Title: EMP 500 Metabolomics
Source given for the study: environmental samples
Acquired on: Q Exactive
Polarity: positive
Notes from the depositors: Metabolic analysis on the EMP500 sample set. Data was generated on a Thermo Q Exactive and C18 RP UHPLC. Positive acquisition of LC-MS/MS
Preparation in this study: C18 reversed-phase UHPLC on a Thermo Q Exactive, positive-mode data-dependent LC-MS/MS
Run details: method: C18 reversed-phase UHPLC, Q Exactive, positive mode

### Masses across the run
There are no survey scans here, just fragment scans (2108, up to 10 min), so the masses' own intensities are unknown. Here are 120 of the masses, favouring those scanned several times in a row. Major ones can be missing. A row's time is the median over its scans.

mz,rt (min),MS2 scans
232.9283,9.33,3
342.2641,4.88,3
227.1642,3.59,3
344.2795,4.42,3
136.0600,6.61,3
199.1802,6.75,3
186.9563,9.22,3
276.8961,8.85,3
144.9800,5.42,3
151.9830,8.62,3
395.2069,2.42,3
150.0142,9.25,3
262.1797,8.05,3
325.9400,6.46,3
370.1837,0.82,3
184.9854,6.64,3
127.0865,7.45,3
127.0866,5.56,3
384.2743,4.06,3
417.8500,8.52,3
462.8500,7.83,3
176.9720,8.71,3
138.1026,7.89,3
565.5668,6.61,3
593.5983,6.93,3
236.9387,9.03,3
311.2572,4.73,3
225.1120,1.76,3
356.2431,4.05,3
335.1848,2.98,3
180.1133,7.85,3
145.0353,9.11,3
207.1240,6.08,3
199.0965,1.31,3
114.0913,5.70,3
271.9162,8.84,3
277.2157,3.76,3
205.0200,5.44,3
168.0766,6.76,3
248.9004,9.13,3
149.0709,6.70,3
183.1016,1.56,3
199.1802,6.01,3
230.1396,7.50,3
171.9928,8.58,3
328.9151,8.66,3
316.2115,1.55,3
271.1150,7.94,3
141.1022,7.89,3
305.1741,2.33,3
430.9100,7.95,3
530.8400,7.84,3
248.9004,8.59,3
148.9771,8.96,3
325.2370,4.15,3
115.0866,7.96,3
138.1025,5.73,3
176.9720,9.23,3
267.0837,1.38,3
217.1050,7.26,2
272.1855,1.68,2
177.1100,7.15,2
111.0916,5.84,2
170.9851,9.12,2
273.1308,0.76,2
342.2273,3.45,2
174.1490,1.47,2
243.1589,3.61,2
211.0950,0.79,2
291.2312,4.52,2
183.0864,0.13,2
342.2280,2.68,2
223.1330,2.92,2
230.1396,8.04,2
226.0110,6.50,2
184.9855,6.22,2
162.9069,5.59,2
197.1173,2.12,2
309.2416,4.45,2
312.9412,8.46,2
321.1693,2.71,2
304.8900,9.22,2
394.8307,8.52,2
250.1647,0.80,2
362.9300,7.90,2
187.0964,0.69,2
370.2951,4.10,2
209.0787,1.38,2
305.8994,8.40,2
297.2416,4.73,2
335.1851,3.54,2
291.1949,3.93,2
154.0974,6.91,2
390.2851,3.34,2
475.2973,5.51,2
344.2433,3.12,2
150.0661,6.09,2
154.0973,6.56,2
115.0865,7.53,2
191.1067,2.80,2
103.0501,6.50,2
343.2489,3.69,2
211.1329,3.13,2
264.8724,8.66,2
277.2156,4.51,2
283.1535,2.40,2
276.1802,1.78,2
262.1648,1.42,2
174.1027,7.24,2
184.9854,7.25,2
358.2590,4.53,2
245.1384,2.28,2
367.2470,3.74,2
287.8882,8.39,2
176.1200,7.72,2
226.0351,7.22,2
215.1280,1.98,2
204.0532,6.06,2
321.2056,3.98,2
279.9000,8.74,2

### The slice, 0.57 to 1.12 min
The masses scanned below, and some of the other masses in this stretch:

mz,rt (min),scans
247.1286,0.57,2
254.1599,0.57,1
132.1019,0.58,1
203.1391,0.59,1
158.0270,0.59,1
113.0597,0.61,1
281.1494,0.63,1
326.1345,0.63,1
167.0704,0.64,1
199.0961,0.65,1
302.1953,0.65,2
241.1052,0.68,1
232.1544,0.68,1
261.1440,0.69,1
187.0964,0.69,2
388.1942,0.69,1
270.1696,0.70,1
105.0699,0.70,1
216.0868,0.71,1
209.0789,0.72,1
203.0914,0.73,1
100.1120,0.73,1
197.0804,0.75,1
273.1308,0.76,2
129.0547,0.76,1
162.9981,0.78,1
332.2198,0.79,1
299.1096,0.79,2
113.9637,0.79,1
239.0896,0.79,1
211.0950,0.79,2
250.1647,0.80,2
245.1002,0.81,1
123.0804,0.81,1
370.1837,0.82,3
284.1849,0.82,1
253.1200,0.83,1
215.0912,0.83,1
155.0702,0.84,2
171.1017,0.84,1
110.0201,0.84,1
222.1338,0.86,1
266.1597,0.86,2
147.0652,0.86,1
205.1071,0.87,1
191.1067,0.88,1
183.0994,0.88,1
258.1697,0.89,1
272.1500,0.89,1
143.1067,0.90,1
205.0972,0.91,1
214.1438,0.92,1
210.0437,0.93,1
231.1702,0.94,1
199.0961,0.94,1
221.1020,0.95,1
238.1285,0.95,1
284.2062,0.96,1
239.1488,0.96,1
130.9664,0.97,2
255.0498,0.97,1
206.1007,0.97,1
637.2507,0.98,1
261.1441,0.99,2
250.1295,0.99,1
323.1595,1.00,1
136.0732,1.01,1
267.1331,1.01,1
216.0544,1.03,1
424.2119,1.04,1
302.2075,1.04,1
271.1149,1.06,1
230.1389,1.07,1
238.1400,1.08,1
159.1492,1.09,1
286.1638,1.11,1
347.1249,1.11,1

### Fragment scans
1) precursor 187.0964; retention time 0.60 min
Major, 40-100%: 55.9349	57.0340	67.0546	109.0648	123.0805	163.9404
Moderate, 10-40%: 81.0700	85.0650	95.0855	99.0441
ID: The ion is C9H15O4+. (p = 0.98).
Annotated peaks:
  m/z 123.0805 C8H11O+
  m/z 109.0648 C7H9O+
  m/z 99.0441 C5H7O2+
  m/z 95.0855 C7H11+
  m/z 85.0650 C5H9O+
  m/z 81.0700 C6H9+
  m/z 67.0546 C5H7+
  m/z 57.0340 C3H5O+

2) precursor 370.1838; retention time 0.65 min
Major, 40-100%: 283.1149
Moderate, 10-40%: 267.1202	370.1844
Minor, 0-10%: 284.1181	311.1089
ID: Tentative formulas, best first: C22H28NO2S+ 0.23. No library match.

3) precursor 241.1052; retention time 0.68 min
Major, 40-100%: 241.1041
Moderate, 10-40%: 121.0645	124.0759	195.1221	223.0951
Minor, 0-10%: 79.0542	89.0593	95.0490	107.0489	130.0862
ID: Precursor loses H2O to 223.0951. Low-mass fragments fit 89.0593 C4H9O2+, 79.0542 C6H7+. Often a marker: 89.0593 (polyethylene glycol unit); isomers are possible. No formula scored well. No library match.

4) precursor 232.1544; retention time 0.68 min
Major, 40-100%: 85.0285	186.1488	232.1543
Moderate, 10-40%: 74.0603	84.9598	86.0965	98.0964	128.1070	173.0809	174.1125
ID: Level 3: CAR 4:0 | C11H21NO4 | [M+H]+. The spectrum gives chain length, not branching or attachment site.
Annotated peaks:
  m/z 232.1543 C11H22NO4+ (precursor)
  m/z 186.1488 C10H20NO2+
  m/z 174.1125 C8H16NO3+
  m/z 173.0809 C8H13O4+
  m/z 128.1070 C7H14NO+
  m/z 98.0964 C6H12N+
  m/z 86.0965 C5H12N+
  m/z 85.0285 C4H5O2+
  m/z 74.0603 C3H8NO+

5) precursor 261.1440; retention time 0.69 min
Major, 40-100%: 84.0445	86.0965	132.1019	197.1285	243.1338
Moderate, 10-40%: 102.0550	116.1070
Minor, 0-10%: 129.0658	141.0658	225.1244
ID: Ion C11H21N2O5+, likely [M+H]+ of C11H20N2O5; structure open. (p = 0.97). Likely class: Carboxylic acids and derivatives.
Ranked candidates for C11H20N2O5 [M+H]+:
  glutamylisoleucine, CCC(C)C(NC(=O)C(N)CCC(=O)O)C(=O)O (0.43)
  Glu-Leu, CC(C)CC(NC(=O)C(N)CCC(=O)O)C(=O)O (0.03)
  gamma-Glu-Ile, CCC(C)C(NC(=O)CCC(N)C(=O)O)C(=O)O (0.03)
  not listed (0.51)
Annotated peaks:
  m/z 243.1338 C11H19N2O4+
  m/z 225.1244 C11H17N2O3+
  m/z 197.1285 C10H17N2O2+
  m/z 141.0658 C6H9N2O2+
  m/z 132.1019 C6H14NO2+
  m/z 129.0658 C5H9N2O2+
  m/z 116.1070 C6H14NO+
  m/z 102.0550 C4H8NO2+
  m/z 86.0965 C5H12N+
  m/z 84.0445 C4H6NO+

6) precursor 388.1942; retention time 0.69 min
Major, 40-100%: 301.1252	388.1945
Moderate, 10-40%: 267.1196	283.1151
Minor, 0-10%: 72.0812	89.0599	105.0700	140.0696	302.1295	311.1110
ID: Ion formula probably C17H27N5NaO4+. This ion alone may not settle the call.

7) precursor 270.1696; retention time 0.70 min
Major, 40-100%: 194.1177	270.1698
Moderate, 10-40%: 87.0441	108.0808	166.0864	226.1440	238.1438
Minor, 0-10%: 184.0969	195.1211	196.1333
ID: The ion is C14H24NO4+. (p = 0.99).
Annotated peaks:
  m/z 270.1698 C14H24NO4+ (precursor)
  m/z 238.1438 C13H20NO3+
  m/z 226.1440 C12H20NO3+
  m/z 196.1333 C11H18NO2+
  m/z 194.1177 C11H16NO2+
  m/z 184.0969 C9H14NO3+
  m/z 166.0864 C9H12NO2+
  m/z 108.0808 C7H10N+
  m/z 87.0441 C4H7O2+

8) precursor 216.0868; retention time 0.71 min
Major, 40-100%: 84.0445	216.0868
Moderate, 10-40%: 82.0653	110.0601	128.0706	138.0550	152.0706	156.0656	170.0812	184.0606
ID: The ion is C9H14NO5+. (p = 1.00). Likely class: Carboxylic acids and derivatives.
Annotated peaks:
  m/z 216.0868 C9H14NO5+ (precursor)
  m/z 184.0606 C8H10NO4+
  m/z 170.0812 C8H12NO3+
  m/z 156.0656 C7H10NO3+
  m/z 152.0706 C8H10NO2+
  m/z 138.0550 C7H8NO2+
  m/z 128.0706 C6H10NO2+
  m/z 110.0601 C6H8NO+
  m/z 84.0445 C4H6NO+
  m/z 82.0653 C5H8N+

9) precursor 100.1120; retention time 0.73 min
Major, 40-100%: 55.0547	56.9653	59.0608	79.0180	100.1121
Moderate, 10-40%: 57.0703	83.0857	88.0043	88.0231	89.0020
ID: Ion formula probably C6H14N+. May be an in-source fragment.

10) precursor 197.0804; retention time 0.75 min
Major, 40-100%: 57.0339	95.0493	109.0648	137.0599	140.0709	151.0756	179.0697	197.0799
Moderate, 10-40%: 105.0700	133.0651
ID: The ion is C10H13O4+. (p = 1.00).
Annotated peaks:
  m/z 197.0799 C10H13O4+ (precursor)
  m/z 179.0697 C10H11O3+
  m/z 151.0756 C9H11O2+
  m/z 137.0599 C8H9O2+
  m/z 133.0651 C9H9O+
  m/z 109.0648 C7H9O+
  m/z 105.0700 C8H9+
  m/z 95.0493 C6H7O+
  m/z 57.0339 C3H5O+

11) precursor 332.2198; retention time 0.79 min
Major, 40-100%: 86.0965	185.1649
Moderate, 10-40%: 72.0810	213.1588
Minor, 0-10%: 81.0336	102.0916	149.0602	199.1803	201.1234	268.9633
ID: Ion C15H30N3O5+, likely [M+H]+ of C15H29N3O5; structure open. (p = 0.96).
Ranked candidates for C15H29N3O5 [M+H]+:
  Leu-Val-Thr, CC(C)CC(N)C(=O)NC(C(=O)NC(C(=O)O)C(C)O)C(C)C (0.09)
  Ile-Val-Thr, CCC(C)C(N)C(=O)NC(C(=O)NC(C(=O)O)C(C)O)C(C)C (0.03)
  not listed (0.88)
Annotated peaks:
  m/z 213.1588 C11H21N2O2+
  m/z 185.1649 C10H21N2O+
  m/z 86.0965 C5H12N+
  m/z 72.0810 C4H10N+

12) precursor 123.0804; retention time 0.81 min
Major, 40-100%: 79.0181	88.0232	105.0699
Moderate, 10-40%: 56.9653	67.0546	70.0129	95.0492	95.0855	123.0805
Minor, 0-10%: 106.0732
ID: Ion C8H11O+, likely [M+H]+ of C8H10O; structure open. (p = 0.96).
Annotated peaks:
  m/z 123.0805 C8H11O+ (precursor)
  m/z 105.0699 C8H9+
  m/z 95.0855 C7H11+
  m/z 95.0492 C6H7O+
  m/z 79.0181 C5H3O+
  m/z 67.0546 C5H7+

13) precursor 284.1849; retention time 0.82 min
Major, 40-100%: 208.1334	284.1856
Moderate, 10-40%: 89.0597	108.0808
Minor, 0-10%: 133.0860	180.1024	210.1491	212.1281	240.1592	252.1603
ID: The ion is C15H26NO4+. (p = 1.00).
Annotated peaks:
  m/z 284.1856 C15H26NO4+ (precursor)
  m/z 252.1603 C14H22NO3+
  m/z 240.1592 C13H22NO3+
  m/z 212.1281 C11H18NO3+
  m/z 210.1491 C12H20NO2+
  m/z 208.1334 C12H18NO2+
  m/z 180.1024 C10H14NO2+
  m/z 108.0808 C7H10N+

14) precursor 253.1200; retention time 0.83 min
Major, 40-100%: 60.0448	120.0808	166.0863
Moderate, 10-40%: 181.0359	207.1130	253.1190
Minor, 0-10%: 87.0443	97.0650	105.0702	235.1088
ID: Ser-phe, NC(CO)C(=O)NC(Cc1ccccc1)C(=O)O or a close isomer (C12H16N2O4, [M+H]+). (p = 0.97). Likely class: Carboxylic acids and derivatives.
Annotated peaks:
  m/z 253.1190 C12H17N2O4+ (precursor)
  m/z 235.1088 C12H15N2O3+
  m/z 207.1130 C11H15N2O2+
  m/z 181.0359 C8H7NO4+•
  m/z 166.0863 C9H12NO2+
  m/z 120.0808 C8H10N+
  m/z 105.0702 C8H9+
  m/z 97.0650 C6H9O+
  m/z 87.0443 C4H7O2+
  m/z 60.0448 C2H6NO+

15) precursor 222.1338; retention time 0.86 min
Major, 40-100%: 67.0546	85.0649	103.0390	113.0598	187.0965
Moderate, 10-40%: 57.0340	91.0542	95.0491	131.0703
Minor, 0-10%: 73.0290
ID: Ion C9H20NO5+, likely [M+NH4]+ of C9H16O5; structure open. (p = 0.97).
Annotated peaks:
  m/z 187.0965 C9H15O4+
  m/z 131.0703 C6H11O3+
  m/z 113.0598 C6H9O2+
  m/z 103.0390 C4H7O3+
  m/z 95.0491 C6H7O+
  m/z 91.0542 C7H7+
  m/z 85.0649 C5H9O+
  m/z 73.0290 C3H5O2+
  m/z 67.0546 C5H7+
  m/z 57.0340 C3H5O+

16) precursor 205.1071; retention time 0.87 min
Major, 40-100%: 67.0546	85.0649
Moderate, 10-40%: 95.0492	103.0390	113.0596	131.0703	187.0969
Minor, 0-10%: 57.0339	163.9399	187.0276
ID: Appears at about the same time as scan 15, and together they fit one molecule, C9H16O5, as [M+NH4]+ there and [M+H]+ here. The ion is then C9H17O5+.
Ranked candidates for C9H16O5 [M+H]+:
  2,3-dihydroxypropyl 5-hydroxy-2-methylidenepentanoate, C=C(CCCO)C(=O)OCC(O)CO (0.14)
  not listed (0.86)
Annotated peaks:
  m/z 187.0969 C9H15O4+
  m/z 131.0703 C6H11O3+
  m/z 113.0596 C6H9O2+
  m/z 103.0390 C4H7O3+
  m/z 95.0492 C6H7O+
  m/z 85.0649 C5H9O+
  m/z 67.0546 C5H7+
  m/z 57.0339 C3H5O+

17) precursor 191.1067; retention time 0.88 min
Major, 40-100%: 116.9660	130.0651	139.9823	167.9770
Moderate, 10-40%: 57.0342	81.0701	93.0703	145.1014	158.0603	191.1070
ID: The ion is C12H15O2+. Some main peaks are unassigned, so the spectrum may be mixed.

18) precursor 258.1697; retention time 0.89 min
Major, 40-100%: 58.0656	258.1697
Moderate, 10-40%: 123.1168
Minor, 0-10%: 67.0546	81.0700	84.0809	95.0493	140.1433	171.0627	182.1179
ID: Ion C13H24NO4+, likely [M+H]+ of C13H23NO4; structure open. (p = 0.98).
Ranked candidates for C13H23NO4 [M+H]+:
  4-oxo-4-(2,2,6,6-tetramethylpiperidin-4-yl)oxybutanoic acid, CC1(C)CC(OC(=O)CCC(=O)O)CC(C)(C)N1 (0.39)
  COC(=O)CC(=O)OC1CC(C)(C)NC(C)(C)C1 (0.07)
  not listed (0.54)
Annotated peaks:
  m/z 258.1697 C13H24NO4+ (precursor)
  m/z 140.1433 C9H18N+
  m/z 123.1168 C9H15+
  m/z 84.0809 C5H10N+
  m/z 81.0700 C6H9+
  m/z 58.0656 C3H8N+

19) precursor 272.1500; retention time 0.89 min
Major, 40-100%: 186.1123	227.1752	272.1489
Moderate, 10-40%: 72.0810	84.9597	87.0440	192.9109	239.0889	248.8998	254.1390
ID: Precursor loses H2O to 254.1390. Low-mass fragments fit 87.0440 C4H7O2+, 72.0810 C4H10N+. No formula scored well. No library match.

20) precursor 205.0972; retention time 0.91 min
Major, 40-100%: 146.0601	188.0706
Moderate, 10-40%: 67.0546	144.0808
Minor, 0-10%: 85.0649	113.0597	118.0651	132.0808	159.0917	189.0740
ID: Tryptophan, C11H12N2O2, [M+H]+, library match (level 2). SMILES NC(Cc1c[nH]c2ccccc12)C(=O)O Alternative with the same formula: O=C(O)CNCc1c[nH]c2ccccc12. Class: Organoheterocyclic compounds > Indoles and derivatives.
Annotated peaks:
  m/z 188.0706 C11H10NO2+
  m/z 159.0917 C10H11N2+
  m/z 146.0601 C9H8NO+
  m/z 144.0808 C10H10N+
  m/z 132.0808 C9H10N+
  m/z 118.0651 C8H8N+

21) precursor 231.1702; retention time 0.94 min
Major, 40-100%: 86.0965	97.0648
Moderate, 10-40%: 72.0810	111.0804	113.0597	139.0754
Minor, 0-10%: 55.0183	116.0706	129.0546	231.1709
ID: Ion C11H23N2O3+, likely [M+H]+ of C11H22N2O3; structure open. (p = 0.96). Likely class: Carboxylic acids and derivatives.
Annotated peaks:
  m/z 231.1709 C11H23N2O3+ (precursor)
  m/z 139.0754 C8H11O2+
  m/z 129.0546 C6H9O3+
  m/z 116.0706 C5H10NO2+
  m/z 113.0597 C6H9O2+
  m/z 111.0804 C7H11O+
  m/z 97.0648 C6H9O+
  m/z 86.0965 C5H12N+
  m/z 72.0810 C4H10N+
  m/z 55.0183 C3H3O+

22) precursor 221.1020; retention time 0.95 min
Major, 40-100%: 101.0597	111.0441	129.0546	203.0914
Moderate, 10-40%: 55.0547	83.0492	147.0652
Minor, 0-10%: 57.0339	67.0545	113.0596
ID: The ion is C9H17O6+. (p = 1.00).
Annotated peaks:
  m/z 203.0914 C9H15O5+
  m/z 147.0652 C6H11O4+
  m/z 129.0546 C6H9O3+
  m/z 113.0596 C6H9O2+
  m/z 111.0441 C6H7O2+
  m/z 101.0597 C5H9O2+
  m/z 83.0492 C5H7O+
  m/z 67.0545 C5H7+
  m/z 57.0339 C3H5O+
  m/z 55.0547 C4H7+

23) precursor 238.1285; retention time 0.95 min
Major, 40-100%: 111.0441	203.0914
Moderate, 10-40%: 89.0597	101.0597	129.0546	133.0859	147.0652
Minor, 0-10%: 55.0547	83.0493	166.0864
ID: Ion C9H20NO6+, likely [M+NH4]+ of C9H16O6; structure open. (p = 0.96). Likely class: Hydroxy acids and derivatives.
Ranked candidates for C9H16O6 [M+NH4]+:
  6-(2,3-dihydroxypropoxy)-6-oxohexanoic acid, O=C(O)CCCCC(=O)OCC(O)CO (0.27)
  6-(1,3-dihydroxypropan-2-yloxy)-6-oxohexanoic acid, O=C(O)CCCCC(=O)OC(CO)CO (0.09)
  not listed (0.64)
Annotated peaks:
  m/z 203.0914 C9H15O5+
  m/z 166.0864 C9H12NO2+
  m/z 147.0652 C6H11O4+
  m/z 133.0859 C6H13O3+
  m/z 129.0546 C6H9O3+
  m/z 111.0441 C6H7O2+
  m/z 101.0597 C5H9O2+
  m/z 89.0597 C4H9O2+
  m/z 83.0493 C5H7O+
  m/z 55.0547 C4H7+

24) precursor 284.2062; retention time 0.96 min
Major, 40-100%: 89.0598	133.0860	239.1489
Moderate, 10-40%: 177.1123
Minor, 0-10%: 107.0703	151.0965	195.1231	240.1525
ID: Ion C12H30NO6+, likely [M+NH4]+ of C12H26O6; structure open. (p = 0.92). Likely class: Organooxygen compounds.
Ranked candidates for C12H26O6 [M+NH4]+:
  3,6,9,12,15-Pentaoxaheptadecan-1-ol, CCOCCOCCOCCOCCOCCO (0.54)
  not listed (0.46)
Annotated peaks:
  m/z 239.1489 C10H23O6+
  m/z 151.0965 C6H15O4+
  m/z 133.0860 C6H13O3+
  m/z 89.0598 C4H9O2+

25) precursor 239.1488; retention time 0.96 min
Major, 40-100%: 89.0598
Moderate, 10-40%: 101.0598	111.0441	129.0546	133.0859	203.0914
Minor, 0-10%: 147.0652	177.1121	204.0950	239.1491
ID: The ion is C10H23O6+. (p = 0.99). Likely class: Organooxygen compounds. May be an in-source fragment.
Annotated peaks:
  m/z 239.1491 C10H23O6+ (precursor)
  m/z 133.0859 C6H13O3+
  m/z 129.0546 C6H9O3+
  m/z 111.0441 C6H7O2+
  m/z 101.0598 C5H9O2+
  m/z 89.0598 C4H9O2+

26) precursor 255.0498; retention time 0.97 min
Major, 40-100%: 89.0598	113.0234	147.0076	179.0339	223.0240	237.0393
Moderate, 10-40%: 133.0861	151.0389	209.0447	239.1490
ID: Ion C11H11O7+, likely [M+H]+ of C11H10O7; structure open. (p = 0.92).
Ranked candidates for C11H10O7 [M+H]+:
  COC(=O)C=Cc1oc(=O)cc(OC)c1C(=O)O (in silico) (0.13)
  COC(=O)C=CC(=O)OCc1cc(=O)c(O)co1 (0.06)
  not listed (0.81)
Annotated peaks:
  m/z 237.0393 C11H9O6+
  m/z 223.0240 C10H7O6+
  m/z 209.0447 C10H9O5+
  m/z 179.0339 C9H7O4+
  m/z 151.0389 C8H7O3+
  m/z 113.0234 C5H5O3+

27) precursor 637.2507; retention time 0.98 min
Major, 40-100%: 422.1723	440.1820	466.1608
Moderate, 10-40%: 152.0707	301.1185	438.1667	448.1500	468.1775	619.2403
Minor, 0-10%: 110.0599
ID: Precursor loses H2O to 619.2403. Tentative formulas, best first: C35H38N2NaO8+ 0.24; C32H37N4O10+ 0.10. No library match.

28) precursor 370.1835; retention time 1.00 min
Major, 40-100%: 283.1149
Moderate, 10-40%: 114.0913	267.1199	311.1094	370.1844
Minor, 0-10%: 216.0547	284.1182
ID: Precursor loses C3H9N to 311.1094. Tentative formulas, best first: C22H28NO2S+ 0.50. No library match.

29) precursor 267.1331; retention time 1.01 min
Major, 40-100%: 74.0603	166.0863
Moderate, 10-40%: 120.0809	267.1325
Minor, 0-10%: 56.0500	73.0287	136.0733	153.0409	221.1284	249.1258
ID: [M+H]+, C13H18N2O4, CC(O)C(N)C(=O)NC(Cc1ccccc1)C(=O)O, H-Thr-Phe-OH [level 2] Isomers are not excluded. (Carboxylic acids and derivatives).
Annotated peaks:
  m/z 267.1325 C13H19N2O4+ (precursor)
  m/z 221.1284 C12H17N2O2+
  m/z 166.0863 C9H12NO2+ (*NC(Cc1ccccc1)C(=O)O)
  m/z 120.0809 C8H10N+ phenylalanine immonium
  m/z 74.0603 C3H8NO+
  m/z 73.0287 C3H5O2+
  m/z 56.0500 C3H6N+

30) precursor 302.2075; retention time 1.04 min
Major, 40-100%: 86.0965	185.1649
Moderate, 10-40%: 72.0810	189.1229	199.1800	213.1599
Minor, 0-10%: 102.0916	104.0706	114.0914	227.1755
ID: Tentatively Ile-Val-Ala, CCC(C)C(N)C(=O)NC(C(=O)NC(C)C(=O)O)C(C)C or a related isomer (C14H27N3O4, [M+H]+). (p = 0.51).
Ranked candidates for C14H27N3O4 [M+H]+:
  Ile-Val-Ala, CCC(C)C(N)C(=O)NC(C(=O)NC(C)C(=O)O)C(C)C (0.24)
  Val-Ile-Ala, CCC(C)C(NC(=O)C(N)C(C)C)C(=O)NC(C)C(=O)O (0.04)
  Leu-Val-Ala, CC(C)CC(N)C(=O)NC(C(=O)NC(C)C(=O)O)C(C)C (0.03)
  not listed (0.69)
Annotated peaks:
  m/z 213.1599 C11H21N2O2+
  m/z 199.1800 C11H23N2O+
  m/z 189.1229 C8H17N2O3+
  m/z 185.1649 C10H21N2O+
  m/z 114.0914 C6H12NO+
  m/z 102.0916 C5H12NO+
  m/z 86.0965 C5H12N+
  m/z 72.0810 C4H10N+

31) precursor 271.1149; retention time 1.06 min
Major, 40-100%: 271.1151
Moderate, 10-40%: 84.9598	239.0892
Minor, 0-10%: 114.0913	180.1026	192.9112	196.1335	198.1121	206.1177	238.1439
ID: Precursor loses CH4O to 239.0892. No formula scored well. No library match.

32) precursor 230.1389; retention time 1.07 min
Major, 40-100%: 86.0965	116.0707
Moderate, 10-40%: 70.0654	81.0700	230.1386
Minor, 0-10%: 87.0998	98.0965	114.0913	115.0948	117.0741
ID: The ion is C11H20NO4+. (p = 1.00). Likely class: Carboxylic acids and derivatives.
Annotated peaks:
  m/z 230.1386 C11H20NO4+ (precursor)
  m/z 116.0707 C5H10NO2+
  m/z 98.0965 C6H12N+
  m/z 86.0965 C5H12N+
  m/z 81.0700 C6H9+
  m/z 70.0654 C4H8N+

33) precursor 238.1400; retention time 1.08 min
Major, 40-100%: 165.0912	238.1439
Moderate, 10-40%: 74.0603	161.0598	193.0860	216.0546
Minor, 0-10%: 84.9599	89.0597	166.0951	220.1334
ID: Low-mass fragments fit 89.0597 C4H9O2+, 74.0603 C3H8NO+. No formula scored well. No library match.

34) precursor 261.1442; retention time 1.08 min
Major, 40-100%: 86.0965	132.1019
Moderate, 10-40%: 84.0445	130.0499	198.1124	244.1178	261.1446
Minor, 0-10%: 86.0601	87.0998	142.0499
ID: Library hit: gamma-Glutamylleucine; C11H20N2O5; [M+H]+; CC(C)CC(NC(=O)CCC(N)C(=O)O)C(=O)O. Stereochemistry is not determined. Compound class: Organic acids and derivatives > Carboxylic acids and derivatives.
Annotated peaks:
  m/z 261.1446 C11H21N2O5+ (precursor)
  m/z 244.1178 C11H18NO5+
  m/z 198.1124 C10H16NO3+
  m/z 142.0499 C6H8NO3+
  m/z 132.1019 C6H14NO2+
  m/z 130.0499 C5H8NO3+
  m/z 86.0965 C5H12N+
  m/z 86.0601 C4H8NO+
  m/z 84.0445 C4H6NO+

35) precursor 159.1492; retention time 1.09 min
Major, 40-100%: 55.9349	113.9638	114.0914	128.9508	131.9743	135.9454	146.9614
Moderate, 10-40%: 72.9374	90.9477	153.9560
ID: Reads as inorganic or metal-containing ion. (p = 0.80)

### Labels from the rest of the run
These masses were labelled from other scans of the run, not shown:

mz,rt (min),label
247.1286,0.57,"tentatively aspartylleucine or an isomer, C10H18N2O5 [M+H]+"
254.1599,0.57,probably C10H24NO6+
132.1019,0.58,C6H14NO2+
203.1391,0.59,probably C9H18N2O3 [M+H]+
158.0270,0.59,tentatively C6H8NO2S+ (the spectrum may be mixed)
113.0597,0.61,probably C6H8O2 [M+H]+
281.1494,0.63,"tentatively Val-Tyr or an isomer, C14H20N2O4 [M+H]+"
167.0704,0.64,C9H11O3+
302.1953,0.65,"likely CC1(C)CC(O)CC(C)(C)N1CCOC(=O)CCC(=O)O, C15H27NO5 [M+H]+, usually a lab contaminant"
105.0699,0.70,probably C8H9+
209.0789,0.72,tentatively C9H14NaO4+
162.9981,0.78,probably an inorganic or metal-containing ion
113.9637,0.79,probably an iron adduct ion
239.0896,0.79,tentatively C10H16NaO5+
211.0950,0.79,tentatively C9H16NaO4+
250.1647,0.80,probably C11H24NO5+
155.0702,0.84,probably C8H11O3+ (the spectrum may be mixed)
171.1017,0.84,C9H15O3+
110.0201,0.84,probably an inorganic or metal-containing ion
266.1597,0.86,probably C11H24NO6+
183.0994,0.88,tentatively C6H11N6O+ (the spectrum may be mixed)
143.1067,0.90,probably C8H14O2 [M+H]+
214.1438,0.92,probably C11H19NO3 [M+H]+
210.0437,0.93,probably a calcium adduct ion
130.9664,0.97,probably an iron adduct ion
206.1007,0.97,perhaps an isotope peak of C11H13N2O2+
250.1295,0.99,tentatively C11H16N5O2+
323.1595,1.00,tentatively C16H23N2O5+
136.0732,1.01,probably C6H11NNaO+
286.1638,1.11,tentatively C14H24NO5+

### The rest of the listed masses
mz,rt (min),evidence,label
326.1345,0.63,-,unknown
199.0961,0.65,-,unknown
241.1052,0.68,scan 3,unknown
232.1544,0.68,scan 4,"CAR 4:0, C11H21NO4 [M+H]+"
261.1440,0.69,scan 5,probably C11H20N2O5 [M+H]+
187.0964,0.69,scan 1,C9H15O4+
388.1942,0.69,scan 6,tentatively C17H27N5NaO4+
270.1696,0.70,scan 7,C14H24NO4+
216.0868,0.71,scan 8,C9H14NO5+
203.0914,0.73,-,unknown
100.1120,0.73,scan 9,tentatively C6H14N+
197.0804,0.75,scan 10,C10H13O4+
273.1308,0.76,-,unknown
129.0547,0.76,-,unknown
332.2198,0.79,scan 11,probably C15H29N3O5 [M+H]+
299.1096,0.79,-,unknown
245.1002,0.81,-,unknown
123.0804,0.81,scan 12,probably C8H10O [M+H]+
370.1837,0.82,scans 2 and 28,unknown
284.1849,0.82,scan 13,C15H26NO4+
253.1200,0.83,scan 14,"Ser-phe or an isomer, C12H16N2O4 [M+H]+"
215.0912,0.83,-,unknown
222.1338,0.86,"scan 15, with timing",probably [M+NH4]+ of the molecule that gives 205.1071 (C9H16O5)
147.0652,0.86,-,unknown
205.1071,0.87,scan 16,probably C9H16O5 [M+H]+
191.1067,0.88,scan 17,probably C12H15O2+ (the spectrum may be mixed)
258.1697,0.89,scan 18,probably C13H23NO4 [M+H]+
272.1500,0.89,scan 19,unknown
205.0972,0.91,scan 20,"putatively Tryptophan or an isomer, C11H12N2O2 [M+H]+"
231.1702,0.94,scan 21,probably C11H22N2O3 [M+H]+
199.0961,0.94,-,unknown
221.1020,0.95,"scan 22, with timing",probably [M+H]+ of the molecule that gives 238.1285 (C9H16O6)
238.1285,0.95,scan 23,probably C9H16O6 [M+NH4]+
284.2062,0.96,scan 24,probably C12H26O6 [M+NH4]+
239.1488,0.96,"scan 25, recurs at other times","C10H23O6+ (perhaps background, or a peak's tail)"
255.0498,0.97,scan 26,probably C11H10O7 [M+H]+
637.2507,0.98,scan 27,unknown
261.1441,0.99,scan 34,"putatively gamma-Glutamylleucine or an isomer, C11H20N2O5 [M+H]+"
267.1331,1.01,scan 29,"putatively H-Thr-Phe-OH, C13H18N2O4 [M+H]+"
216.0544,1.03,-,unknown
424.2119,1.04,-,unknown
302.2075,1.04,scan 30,"tentatively Ile-Val-Ala or an isomer, C14H27N3O4 [M+H]+"
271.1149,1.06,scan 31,unknown
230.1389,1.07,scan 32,C11H20NO4+
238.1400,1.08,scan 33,unknown
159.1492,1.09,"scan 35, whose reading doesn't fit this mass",unknown
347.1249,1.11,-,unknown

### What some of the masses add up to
- At 0.87 min, 2 masses probably come from one molecule, C9H16O5: 205.1071 [M+H]+ and 222.1338 [M+NH4]+.
- At 0.95 min, 2 masses probably come from one molecule, C9H16O6: 238.1285 [M+NH4]+ and 221.1020 [M+H]+.